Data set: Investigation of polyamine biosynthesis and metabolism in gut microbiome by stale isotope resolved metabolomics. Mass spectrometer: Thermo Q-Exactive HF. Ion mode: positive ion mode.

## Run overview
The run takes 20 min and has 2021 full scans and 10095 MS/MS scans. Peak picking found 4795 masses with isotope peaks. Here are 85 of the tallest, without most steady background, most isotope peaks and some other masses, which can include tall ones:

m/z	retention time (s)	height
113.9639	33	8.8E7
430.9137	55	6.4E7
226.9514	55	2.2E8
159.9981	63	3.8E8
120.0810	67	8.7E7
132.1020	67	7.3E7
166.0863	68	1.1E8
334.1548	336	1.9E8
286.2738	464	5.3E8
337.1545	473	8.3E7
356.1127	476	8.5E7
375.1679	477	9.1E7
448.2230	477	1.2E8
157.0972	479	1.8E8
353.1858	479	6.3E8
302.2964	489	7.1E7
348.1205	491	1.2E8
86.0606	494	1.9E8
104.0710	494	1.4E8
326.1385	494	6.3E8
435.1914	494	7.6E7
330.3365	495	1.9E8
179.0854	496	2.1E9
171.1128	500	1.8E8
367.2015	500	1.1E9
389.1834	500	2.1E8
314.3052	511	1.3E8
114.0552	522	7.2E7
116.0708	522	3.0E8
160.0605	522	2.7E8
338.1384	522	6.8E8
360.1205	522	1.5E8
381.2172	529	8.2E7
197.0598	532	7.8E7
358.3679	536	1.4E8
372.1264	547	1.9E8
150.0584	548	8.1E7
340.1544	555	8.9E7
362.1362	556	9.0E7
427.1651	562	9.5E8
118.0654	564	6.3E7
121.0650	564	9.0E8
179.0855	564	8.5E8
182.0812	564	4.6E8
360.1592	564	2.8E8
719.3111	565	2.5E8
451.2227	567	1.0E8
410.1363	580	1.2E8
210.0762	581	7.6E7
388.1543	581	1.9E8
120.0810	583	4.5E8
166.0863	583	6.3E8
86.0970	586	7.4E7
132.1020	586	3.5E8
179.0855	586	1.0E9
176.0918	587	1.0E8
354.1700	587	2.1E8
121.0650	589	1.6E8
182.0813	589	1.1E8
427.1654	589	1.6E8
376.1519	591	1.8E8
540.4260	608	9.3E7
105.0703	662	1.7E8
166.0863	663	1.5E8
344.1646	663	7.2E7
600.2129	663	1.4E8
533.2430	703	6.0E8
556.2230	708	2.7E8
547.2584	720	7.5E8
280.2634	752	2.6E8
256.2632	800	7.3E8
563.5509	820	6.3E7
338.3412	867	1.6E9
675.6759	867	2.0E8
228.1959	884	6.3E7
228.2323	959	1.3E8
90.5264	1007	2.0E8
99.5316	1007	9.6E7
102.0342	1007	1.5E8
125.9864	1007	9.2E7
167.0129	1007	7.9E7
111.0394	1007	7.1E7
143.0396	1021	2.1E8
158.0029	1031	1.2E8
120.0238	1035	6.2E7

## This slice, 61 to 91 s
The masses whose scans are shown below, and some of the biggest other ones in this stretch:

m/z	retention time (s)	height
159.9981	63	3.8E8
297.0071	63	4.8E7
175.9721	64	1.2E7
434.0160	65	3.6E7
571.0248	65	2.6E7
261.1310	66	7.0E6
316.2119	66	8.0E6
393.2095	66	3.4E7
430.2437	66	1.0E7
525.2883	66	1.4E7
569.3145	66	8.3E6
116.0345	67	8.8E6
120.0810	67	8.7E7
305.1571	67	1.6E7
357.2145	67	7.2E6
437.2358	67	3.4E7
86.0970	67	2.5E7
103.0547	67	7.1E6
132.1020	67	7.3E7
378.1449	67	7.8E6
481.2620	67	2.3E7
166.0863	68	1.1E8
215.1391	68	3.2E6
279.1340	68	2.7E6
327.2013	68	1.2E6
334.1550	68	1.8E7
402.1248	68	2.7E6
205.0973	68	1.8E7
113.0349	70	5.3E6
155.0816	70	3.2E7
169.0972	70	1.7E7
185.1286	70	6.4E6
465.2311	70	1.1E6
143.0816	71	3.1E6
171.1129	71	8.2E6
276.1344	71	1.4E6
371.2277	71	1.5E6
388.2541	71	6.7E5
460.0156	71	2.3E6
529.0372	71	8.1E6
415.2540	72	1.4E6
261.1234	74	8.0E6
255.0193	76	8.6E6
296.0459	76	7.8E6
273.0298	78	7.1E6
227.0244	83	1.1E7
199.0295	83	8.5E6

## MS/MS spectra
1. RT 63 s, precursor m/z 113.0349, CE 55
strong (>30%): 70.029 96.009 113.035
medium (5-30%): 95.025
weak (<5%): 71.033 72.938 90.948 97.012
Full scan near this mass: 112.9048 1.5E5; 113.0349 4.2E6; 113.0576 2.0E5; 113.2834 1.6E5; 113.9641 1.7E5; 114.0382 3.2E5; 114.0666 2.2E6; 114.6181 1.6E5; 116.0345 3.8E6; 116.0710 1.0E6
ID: [M+H]+ of Uracil (C4H4N2O2); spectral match. O=c1cc[nH]c(=O)[nH]1. Class: Organoheterocyclic compounds > Diazines.
Peaks: m/z 113.035 C4H5N2O2+ precursor; m/z 96.009 C4H2NO2+ loss of NH3; m/z 95.025 C4H3N2O+ loss of H2O; m/z 70.029 C3H4NO+ loss of HNCO

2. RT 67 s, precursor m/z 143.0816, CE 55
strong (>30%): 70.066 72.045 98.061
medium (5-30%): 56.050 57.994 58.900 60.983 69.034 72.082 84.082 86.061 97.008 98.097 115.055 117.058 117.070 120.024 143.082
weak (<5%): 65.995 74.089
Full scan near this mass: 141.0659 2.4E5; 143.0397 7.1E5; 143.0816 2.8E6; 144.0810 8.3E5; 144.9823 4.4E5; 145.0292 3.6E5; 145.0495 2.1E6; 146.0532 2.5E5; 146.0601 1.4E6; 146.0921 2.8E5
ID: Possibly a dimer of the ion at 72.045. Candidate ion formulas, none certain: C6H11N2O2+, score 0.42. Precursor loses CH3NO to 98.061. Small ions: 98.061 C5H8NO+, 86.061 C4H8NO+, 84.082 C5H10N+, 72.082 C4H10N+, 72.045 C3H6NO+, 70.066 C4H8N+, 69.034 C4H5O+. Often a marker: 70.066 (proline immonium); isomers are possible.

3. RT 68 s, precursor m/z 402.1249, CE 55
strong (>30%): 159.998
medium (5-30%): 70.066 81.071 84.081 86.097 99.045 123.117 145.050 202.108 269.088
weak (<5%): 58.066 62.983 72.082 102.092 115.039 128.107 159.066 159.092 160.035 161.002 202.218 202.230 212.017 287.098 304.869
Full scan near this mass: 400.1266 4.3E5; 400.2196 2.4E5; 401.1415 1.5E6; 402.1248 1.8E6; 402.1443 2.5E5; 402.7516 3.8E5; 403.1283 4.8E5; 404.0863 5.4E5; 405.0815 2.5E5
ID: Candidate ion formulas, none certain: C14H28NO8S2+, score 0.10. Small ions: 123.117 C9H15+, 99.045 C5H7O2+, 86.097 C5H12N+, 84.081 C5H10N+, 81.071 C6H9+, 70.066 C4H8N+.

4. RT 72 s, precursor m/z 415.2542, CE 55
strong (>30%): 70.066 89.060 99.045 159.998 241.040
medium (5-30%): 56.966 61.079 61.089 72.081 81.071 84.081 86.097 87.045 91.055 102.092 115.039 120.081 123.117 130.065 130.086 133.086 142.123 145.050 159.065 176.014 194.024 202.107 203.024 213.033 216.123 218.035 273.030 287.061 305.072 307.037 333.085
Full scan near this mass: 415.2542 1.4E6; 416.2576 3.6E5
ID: Small ions: 133.086 C6H13O3+, 123.117 C9H15+, 115.039 C5H7O3+, 102.092 C5H12NO+, 99.045 C5H7O2+, 91.055 C7H7+, 89.060 C4H9O2+, 87.045 C4H7O2+, 86.097 C5H12N+, 84.081 C5H10N+, 81.071 C6H9+, 72.081 C4H10N+, 70.066 C4H8N+. Often a marker: 89.060 (polyethylene glycol unit), 86.097 (leucine or isoleucine immonium), 84.081 (lysine or pipecolate immonium); isomers are possible.

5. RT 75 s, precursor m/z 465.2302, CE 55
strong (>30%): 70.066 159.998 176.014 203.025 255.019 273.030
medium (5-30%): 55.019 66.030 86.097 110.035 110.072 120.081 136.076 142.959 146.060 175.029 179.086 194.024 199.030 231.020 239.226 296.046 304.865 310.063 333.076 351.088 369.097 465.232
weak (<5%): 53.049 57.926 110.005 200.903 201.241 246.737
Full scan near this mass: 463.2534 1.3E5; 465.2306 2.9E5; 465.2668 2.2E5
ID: Small ions: 146.060 C9H8NO+, 136.076 C8H10NO+, 120.081 C8H10N+, 110.072 C5H8N3+, 110.035 C4H4N3O+, 86.097 C5H12N+, 70.066 C4H8N+. Often a marker: 120.081 (phenylalanine immonium), 70.066 (proline immonium); isomers are possible.

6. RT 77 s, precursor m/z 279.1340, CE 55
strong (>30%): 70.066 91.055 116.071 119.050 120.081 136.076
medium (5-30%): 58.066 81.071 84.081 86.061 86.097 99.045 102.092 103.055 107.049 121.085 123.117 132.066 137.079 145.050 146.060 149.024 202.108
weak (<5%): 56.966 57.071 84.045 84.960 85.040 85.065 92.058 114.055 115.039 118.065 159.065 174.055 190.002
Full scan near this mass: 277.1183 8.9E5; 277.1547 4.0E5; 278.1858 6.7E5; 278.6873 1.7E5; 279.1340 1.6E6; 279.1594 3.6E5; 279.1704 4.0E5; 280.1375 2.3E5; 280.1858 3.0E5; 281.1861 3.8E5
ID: Tentatively tyrosyl-proline, NC(Cc1ccc(O)cc1)C(=O)N1CCCC1C(=O)O or a related isomer (C14H18N2O4, [M+H]+). Estimated probability 0.63. Class: Carboxylic acids and derivatives.
Peaks: m/z 202.108 C9H16NO4+ loss of C5H3N; m/z 149.024 C8H5O3+; m/z 146.060 C9H8NO+; m/z 145.050 C6H9O4+; m/z 136.076 C8H10NO+; m/z 132.066 C5H10NO3+; m/z 123.117 C9H15+; m/z 120.081 C8H10N+; m/z 119.050 C8H7O+; m/z 116.071 C5H10NO2+; m/z 114.055 C5H8NO2+; m/z 107.049 C7H7O+; m/z 103.055 C8H7+; m/z 102.092 C5H12NO+; m/z 99.045 C5H7O2+; m/z 91.055 C7H7+; m/z 86.097 C5H12N+; m/z 86.061 C4H8NO+; m/z 84.081 C5H10N+; m/z 84.045 C4H6NO+; m/z 81.071 C6H9+; m/z 70.066 C4H8N+; m/z 58.066 C3H8N+

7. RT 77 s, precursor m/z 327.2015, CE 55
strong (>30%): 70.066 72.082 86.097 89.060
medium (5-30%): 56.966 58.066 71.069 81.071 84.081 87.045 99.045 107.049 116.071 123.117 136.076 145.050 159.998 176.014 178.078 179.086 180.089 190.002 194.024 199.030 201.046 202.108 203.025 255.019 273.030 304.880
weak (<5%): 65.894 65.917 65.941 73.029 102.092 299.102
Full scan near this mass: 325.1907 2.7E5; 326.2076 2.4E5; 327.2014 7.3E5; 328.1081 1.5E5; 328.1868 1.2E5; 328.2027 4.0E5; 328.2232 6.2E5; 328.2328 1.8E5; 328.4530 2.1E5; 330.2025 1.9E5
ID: Small ions: 136.076 C8H10NO+, 123.117 C9H15+, 116.071 C5H10NO2+, 107.049 C7H7O+, 99.045 C5H7O2+, 89.060 C4H9O2+, 87.045 C4H7O2+, 86.097 C5H12N+, 84.081 C5H10N+, 81.071 C6H9+, 72.082 C4H10N+, 70.066 C4H8N+. Often a marker: 89.060 (polyethylene glycol unit), 86.097 (leucine or isoleucine immonium), 84.081 (lysine or pipecolate immonium); isomers are possible.

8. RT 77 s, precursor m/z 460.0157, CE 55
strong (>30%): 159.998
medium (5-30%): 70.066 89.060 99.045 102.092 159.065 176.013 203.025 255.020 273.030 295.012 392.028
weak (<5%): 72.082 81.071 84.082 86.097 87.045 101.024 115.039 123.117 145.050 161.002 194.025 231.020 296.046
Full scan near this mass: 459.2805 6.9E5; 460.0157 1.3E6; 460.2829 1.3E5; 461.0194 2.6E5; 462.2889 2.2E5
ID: Small ions: 102.092 C5H12NO+, 99.045 C5H7O2+, 89.060 C4H9O2+, 70.066 C4H8N+.

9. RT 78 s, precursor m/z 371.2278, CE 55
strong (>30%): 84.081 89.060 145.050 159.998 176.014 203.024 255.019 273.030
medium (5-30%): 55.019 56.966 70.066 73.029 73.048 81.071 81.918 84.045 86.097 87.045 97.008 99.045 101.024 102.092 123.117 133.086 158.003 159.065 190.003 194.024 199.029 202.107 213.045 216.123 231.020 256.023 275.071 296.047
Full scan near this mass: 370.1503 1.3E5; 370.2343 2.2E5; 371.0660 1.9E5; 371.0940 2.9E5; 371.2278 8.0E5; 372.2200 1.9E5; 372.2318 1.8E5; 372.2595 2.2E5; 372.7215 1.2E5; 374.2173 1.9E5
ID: Small ions: 133.086 C6H13O3+, 123.117 C9H15+, 102.092 C5H12NO+, 101.024 C4H5O3+, 99.045 C5H7O2+, 89.060 C4H9O2+, 87.045 C4H7O2+, 86.097 C5H12N+, 84.081 C5H10N+, 84.045 C4H6NO+, 81.071 C6H9+, 73.029 C3H5O2+, 70.066 C4H8N+. Often a marker: 89.060 (polyethylene glycol unit), 84.081 (lysine or pipecolate immonium), 70.066 (proline immonium); isomers are possible.

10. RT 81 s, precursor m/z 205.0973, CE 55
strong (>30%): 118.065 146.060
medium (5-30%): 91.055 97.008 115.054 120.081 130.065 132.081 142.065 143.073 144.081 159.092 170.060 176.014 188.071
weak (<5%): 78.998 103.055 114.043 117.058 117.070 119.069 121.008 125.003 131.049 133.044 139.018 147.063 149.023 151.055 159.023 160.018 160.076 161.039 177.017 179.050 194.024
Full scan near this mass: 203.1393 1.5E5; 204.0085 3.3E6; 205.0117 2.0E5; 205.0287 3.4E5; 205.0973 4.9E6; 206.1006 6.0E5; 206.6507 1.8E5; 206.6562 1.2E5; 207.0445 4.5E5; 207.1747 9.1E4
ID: Likely Tryptophan, NC(Cc1c[nH]c2ccccc12)C(=O)O or a close isomer (C11H12N2O2, [M+H]+). Estimated probability 0.80. Class: Indoles and derivatives.
Peaks: m/z 188.071 C11H10NO2+ loss of NH3; m/z 170.060 C11H8NO+ loss of H2O + NH3; m/z 159.092 C10H11N2+ loss of CH2O2; m/z 146.060 C9H8NO+ loss of C2H5NO; m/z 144.081 C10H10N+ loss of CH3NO2; m/z 143.073 C10H9N+•; m/z 142.065 C10H8N+ loss of CH5NO2; m/z 132.081 C9H10N+ loss of C2H3NO2; m/z 130.065 C9H8N+ loss of C2H5NO2; m/z 120.081 C8H10N+ loss of C3H3NO2; m/z 118.065 C8H8N+ loss of C3H5NO2; m/z 115.054 C9H7+ loss of C2H6N2O2; m/z 91.055 C7H7+
Chance of each structure for C11H12N2O2 [M+H]+: Tryptophan, NC(Cc1c[nH]c2ccccc12)C(=O)O, p=0.34; not listed, p=0.66

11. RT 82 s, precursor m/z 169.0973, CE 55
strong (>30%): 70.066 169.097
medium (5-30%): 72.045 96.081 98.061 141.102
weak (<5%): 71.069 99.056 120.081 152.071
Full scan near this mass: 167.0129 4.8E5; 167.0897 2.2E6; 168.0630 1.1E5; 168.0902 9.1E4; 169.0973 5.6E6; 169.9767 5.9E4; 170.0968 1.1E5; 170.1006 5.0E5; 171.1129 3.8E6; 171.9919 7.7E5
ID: [M+H]+ of C8H12N2O2, probably Cyclo(-Ala-Pro), CC1N=C(O)C2CCCN2C1=O. Estimated probability 0.71. Class: Carboxylic acids and derivatives.
Peaks: m/z 169.097 C8H13N2O2+ precursor; m/z 141.102 C7H13N2O+ loss of CO; m/z 98.061 C5H8NO+ loss of C3H5NO; m/z 96.081 C6H10N+ loss of C2H3NO2; m/z 72.045 C3H6NO+ loss of C5H7NO; m/z 70.066 C4H8N+ pyrrolinium (proline/pyrrolidine immonium)
Chance of each structure for C8H12N2O2 [M+H]+: Cyclo(-Ala-Pro), CC1N=C(O)C2CCCN2C1=O, p=0.71; not listed, p=0.29

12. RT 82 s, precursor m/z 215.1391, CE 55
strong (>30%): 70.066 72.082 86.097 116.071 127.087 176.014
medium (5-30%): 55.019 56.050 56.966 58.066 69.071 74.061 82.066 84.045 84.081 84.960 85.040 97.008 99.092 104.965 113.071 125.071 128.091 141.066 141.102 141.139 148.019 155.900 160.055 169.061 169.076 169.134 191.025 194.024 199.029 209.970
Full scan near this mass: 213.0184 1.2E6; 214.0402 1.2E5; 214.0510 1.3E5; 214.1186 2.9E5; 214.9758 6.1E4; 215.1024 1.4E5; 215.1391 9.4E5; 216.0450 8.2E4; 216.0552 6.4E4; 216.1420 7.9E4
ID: Ion C10H19N2O3+, likely [M+H]+ of C10H18N2O3; structure open. Estimated probability 0.86. Class: Carboxylic acids and derivatives.
Peaks: m/z 169.134 C9H17N2O+ loss of CH2O2; m/z 141.139 C8H17N2+ loss of C2H2O3; m/z 141.102 C7H13N2O+ loss of C3H6O2; m/z 141.066 C6H9N2O2+ loss of C4H10O; m/z 127.087 C6H11N2O+ loss of C4H8O2; m/z 125.071 C6H9N2O+ loss of C4H10O2; m/z 116.071 C5H10NO2+ loss of C5H9NO; m/z 113.071 C5H9N2O+; m/z 99.092 C5H11N2+; m/z 86.097 C5H12N+; m/z 85.040 C3H5N2O+; m/z 84.081 C5H10N+; m/z 84.045 C4H6NO+; m/z 82.066 C5H8N+; m/z 74.061 C3H8NO+; m/z 72.082 C4H10N+; m/z 70.066 C4H8N+; m/z 69.071 C5H9+; m/z 58.066 C3H8N+; m/z 56.050 C3H6N+; m/z 55.019 C3H3O+

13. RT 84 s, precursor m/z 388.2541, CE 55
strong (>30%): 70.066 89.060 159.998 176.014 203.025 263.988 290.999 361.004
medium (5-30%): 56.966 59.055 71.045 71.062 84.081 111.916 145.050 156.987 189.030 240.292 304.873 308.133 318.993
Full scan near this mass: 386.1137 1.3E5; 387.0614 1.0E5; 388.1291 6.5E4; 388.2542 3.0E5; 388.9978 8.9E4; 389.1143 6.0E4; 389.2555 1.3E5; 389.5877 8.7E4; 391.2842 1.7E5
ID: Small ions: 145.050 C6H9O4+, 89.060 C4H9O2+, 84.081 C5H10N+. Often a marker: 89.060 (polyethylene glycol unit), 84.081 (lysine or pipecolate immonium); isomers are possible.

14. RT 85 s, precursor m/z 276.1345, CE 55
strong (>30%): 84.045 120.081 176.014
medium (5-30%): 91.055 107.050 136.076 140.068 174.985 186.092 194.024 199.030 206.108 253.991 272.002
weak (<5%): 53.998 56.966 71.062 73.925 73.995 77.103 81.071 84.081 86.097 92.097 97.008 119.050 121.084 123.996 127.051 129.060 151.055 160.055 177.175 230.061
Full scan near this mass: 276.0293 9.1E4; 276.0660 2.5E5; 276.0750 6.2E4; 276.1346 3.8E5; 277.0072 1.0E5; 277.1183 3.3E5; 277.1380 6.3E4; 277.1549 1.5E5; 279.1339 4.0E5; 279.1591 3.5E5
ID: Tentative composition C14H18N3O3+. Estimated probability 0.63. The spectrum may be mixed.
Peaks: m/z 186.092 C12H12NO+ loss of C2H6N2O2; m/z 136.076 C8H10NO+; m/z 120.081 C8H10N+; m/z 107.050 C7H7O+; m/z 91.055 C7H7+; m/z 84.045 C4H6NO+

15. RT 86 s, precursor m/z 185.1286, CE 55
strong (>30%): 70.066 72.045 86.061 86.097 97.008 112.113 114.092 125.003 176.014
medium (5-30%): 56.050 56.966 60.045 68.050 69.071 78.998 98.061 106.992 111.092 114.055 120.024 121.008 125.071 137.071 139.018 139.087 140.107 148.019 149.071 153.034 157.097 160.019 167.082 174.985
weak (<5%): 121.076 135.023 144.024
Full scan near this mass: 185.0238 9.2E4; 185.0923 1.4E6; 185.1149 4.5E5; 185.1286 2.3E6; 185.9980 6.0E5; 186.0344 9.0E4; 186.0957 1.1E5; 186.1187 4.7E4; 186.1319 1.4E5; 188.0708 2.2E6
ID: Tentative composition C9H17N2O2+. Estimated probability 0.77. Class: Carboxylic acids and derivatives.
Peaks: m/z 157.097 C7H13N2O2+ loss of C2H4; m/z 140.107 C8H14NO+ loss of CH3NO; m/z 139.087 C7H11N2O+ loss of C2H6O; m/z 137.071 C7H9N2O+; m/z 125.071 C6H9N2O+ loss of C3H8O; m/z 121.076 C7H9N2+; m/z 114.092 C6H12NO+ loss of C3H5NO; m/z 114.055 C5H8NO2+ loss of C4H9N; m/z 112.113 C7H14N+ loss of C2H3NO2; m/z 111.092 C6H11N2+ loss of C3H6O2; m/z 98.061 C5H8NO+ loss of C4H9NO; m/z 86.097 C5H12N+ loss of C4H5NO2; m/z 86.061 C4H8NO+ loss of C5H9NO; m/z 72.045 C3H6NO+; m/z 70.066 C4H8N+; m/z 69.071 C5H9+; m/z 68.050 C4H6N+; m/z 60.045 C2H6NO+; m/z 56.050 C3H6N+

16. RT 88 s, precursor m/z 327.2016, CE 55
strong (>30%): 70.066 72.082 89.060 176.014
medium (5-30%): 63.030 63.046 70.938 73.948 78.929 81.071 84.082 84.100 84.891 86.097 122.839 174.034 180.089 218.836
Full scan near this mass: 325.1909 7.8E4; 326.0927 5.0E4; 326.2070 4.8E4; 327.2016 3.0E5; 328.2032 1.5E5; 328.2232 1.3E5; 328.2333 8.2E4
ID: Small ions: 89.060 C4H9O2+, 86.097 C5H12N+, 84.082 C5H10N+, 81.071 C6H9+. Often a marker: 89.060 (polyethylene glycol unit), 86.097 (leucine or isoleucine immonium), 84.082 (lysine or pipecolate immonium); isomers are possible.

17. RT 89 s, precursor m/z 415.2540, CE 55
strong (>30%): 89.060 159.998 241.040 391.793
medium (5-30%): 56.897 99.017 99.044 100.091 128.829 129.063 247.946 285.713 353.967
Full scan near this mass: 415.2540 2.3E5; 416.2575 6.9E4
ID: Tentatively Nonaethylene glycol, OCCOCCOCCOCCOCCOCCOCCOCCOCCO (C18H38O10, [M+H]+). Some main peaks are unassigned, so the spectrum may be mixed.

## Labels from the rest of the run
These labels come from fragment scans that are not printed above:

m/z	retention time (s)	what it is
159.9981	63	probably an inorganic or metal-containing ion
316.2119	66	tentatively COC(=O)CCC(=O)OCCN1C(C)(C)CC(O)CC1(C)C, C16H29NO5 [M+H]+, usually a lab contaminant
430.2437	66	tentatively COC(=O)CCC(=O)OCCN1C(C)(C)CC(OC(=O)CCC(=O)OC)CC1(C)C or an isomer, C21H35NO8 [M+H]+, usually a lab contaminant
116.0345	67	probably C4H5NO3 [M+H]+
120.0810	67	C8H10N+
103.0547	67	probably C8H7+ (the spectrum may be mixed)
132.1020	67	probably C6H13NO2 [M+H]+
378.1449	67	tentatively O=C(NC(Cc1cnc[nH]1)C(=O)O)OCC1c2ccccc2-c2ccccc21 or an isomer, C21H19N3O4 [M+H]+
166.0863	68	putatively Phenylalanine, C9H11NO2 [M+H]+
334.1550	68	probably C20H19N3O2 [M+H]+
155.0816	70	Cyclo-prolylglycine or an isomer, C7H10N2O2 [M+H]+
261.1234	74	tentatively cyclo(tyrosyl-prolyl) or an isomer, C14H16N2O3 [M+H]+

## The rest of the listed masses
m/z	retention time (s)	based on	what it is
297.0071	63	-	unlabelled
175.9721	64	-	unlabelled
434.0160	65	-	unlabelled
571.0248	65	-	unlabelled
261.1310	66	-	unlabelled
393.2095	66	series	likely a PEG-type polymer or detergent, one of a series 44.026 Da apart in neutral mass
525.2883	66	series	likely a PEG-type polymer or detergent, one of a series 44.026 Da apart in neutral mass
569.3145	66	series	likely a PEG-type polymer or detergent, one of a series 44.026 Da apart in neutral mass
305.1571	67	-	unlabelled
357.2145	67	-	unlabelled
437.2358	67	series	likely a PEG-type polymer or detergent, one of a series 44.026 Da apart in neutral mass
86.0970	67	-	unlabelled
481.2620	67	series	likely a PEG-type polymer or detergent, one of a series 44.026 Da apart in neutral mass
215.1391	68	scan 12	probably C10H18N2O3 [M+H]+
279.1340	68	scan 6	tentatively tyrosyl-proline or an isomer, C14H18N2O4 [M+H]+
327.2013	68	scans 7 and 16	unlabelled
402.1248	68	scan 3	unlabelled
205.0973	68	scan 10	likely Tryptophan or an isomer, C11H12N2O2 [M+H]+
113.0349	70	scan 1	putatively Uracil, C4H4N2O2 [M+H]+
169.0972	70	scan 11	likely Cyclo(-Ala-Pro), C8H12N2O2 [M+H]+
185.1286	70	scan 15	tentatively C9H17N2O2+
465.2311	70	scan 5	unlabelled
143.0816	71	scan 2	unlabelled
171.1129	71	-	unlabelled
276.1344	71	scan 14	tentatively C14H18N3O3+ (the spectrum may be mixed)
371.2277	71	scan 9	unlabelled
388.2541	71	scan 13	unlabelled
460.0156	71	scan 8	unlabelled
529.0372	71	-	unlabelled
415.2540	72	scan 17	tentatively Nonaethylene glycol, C18H38O10 [M+H]+ (the spectrum may be mixed), usually a lab contaminant
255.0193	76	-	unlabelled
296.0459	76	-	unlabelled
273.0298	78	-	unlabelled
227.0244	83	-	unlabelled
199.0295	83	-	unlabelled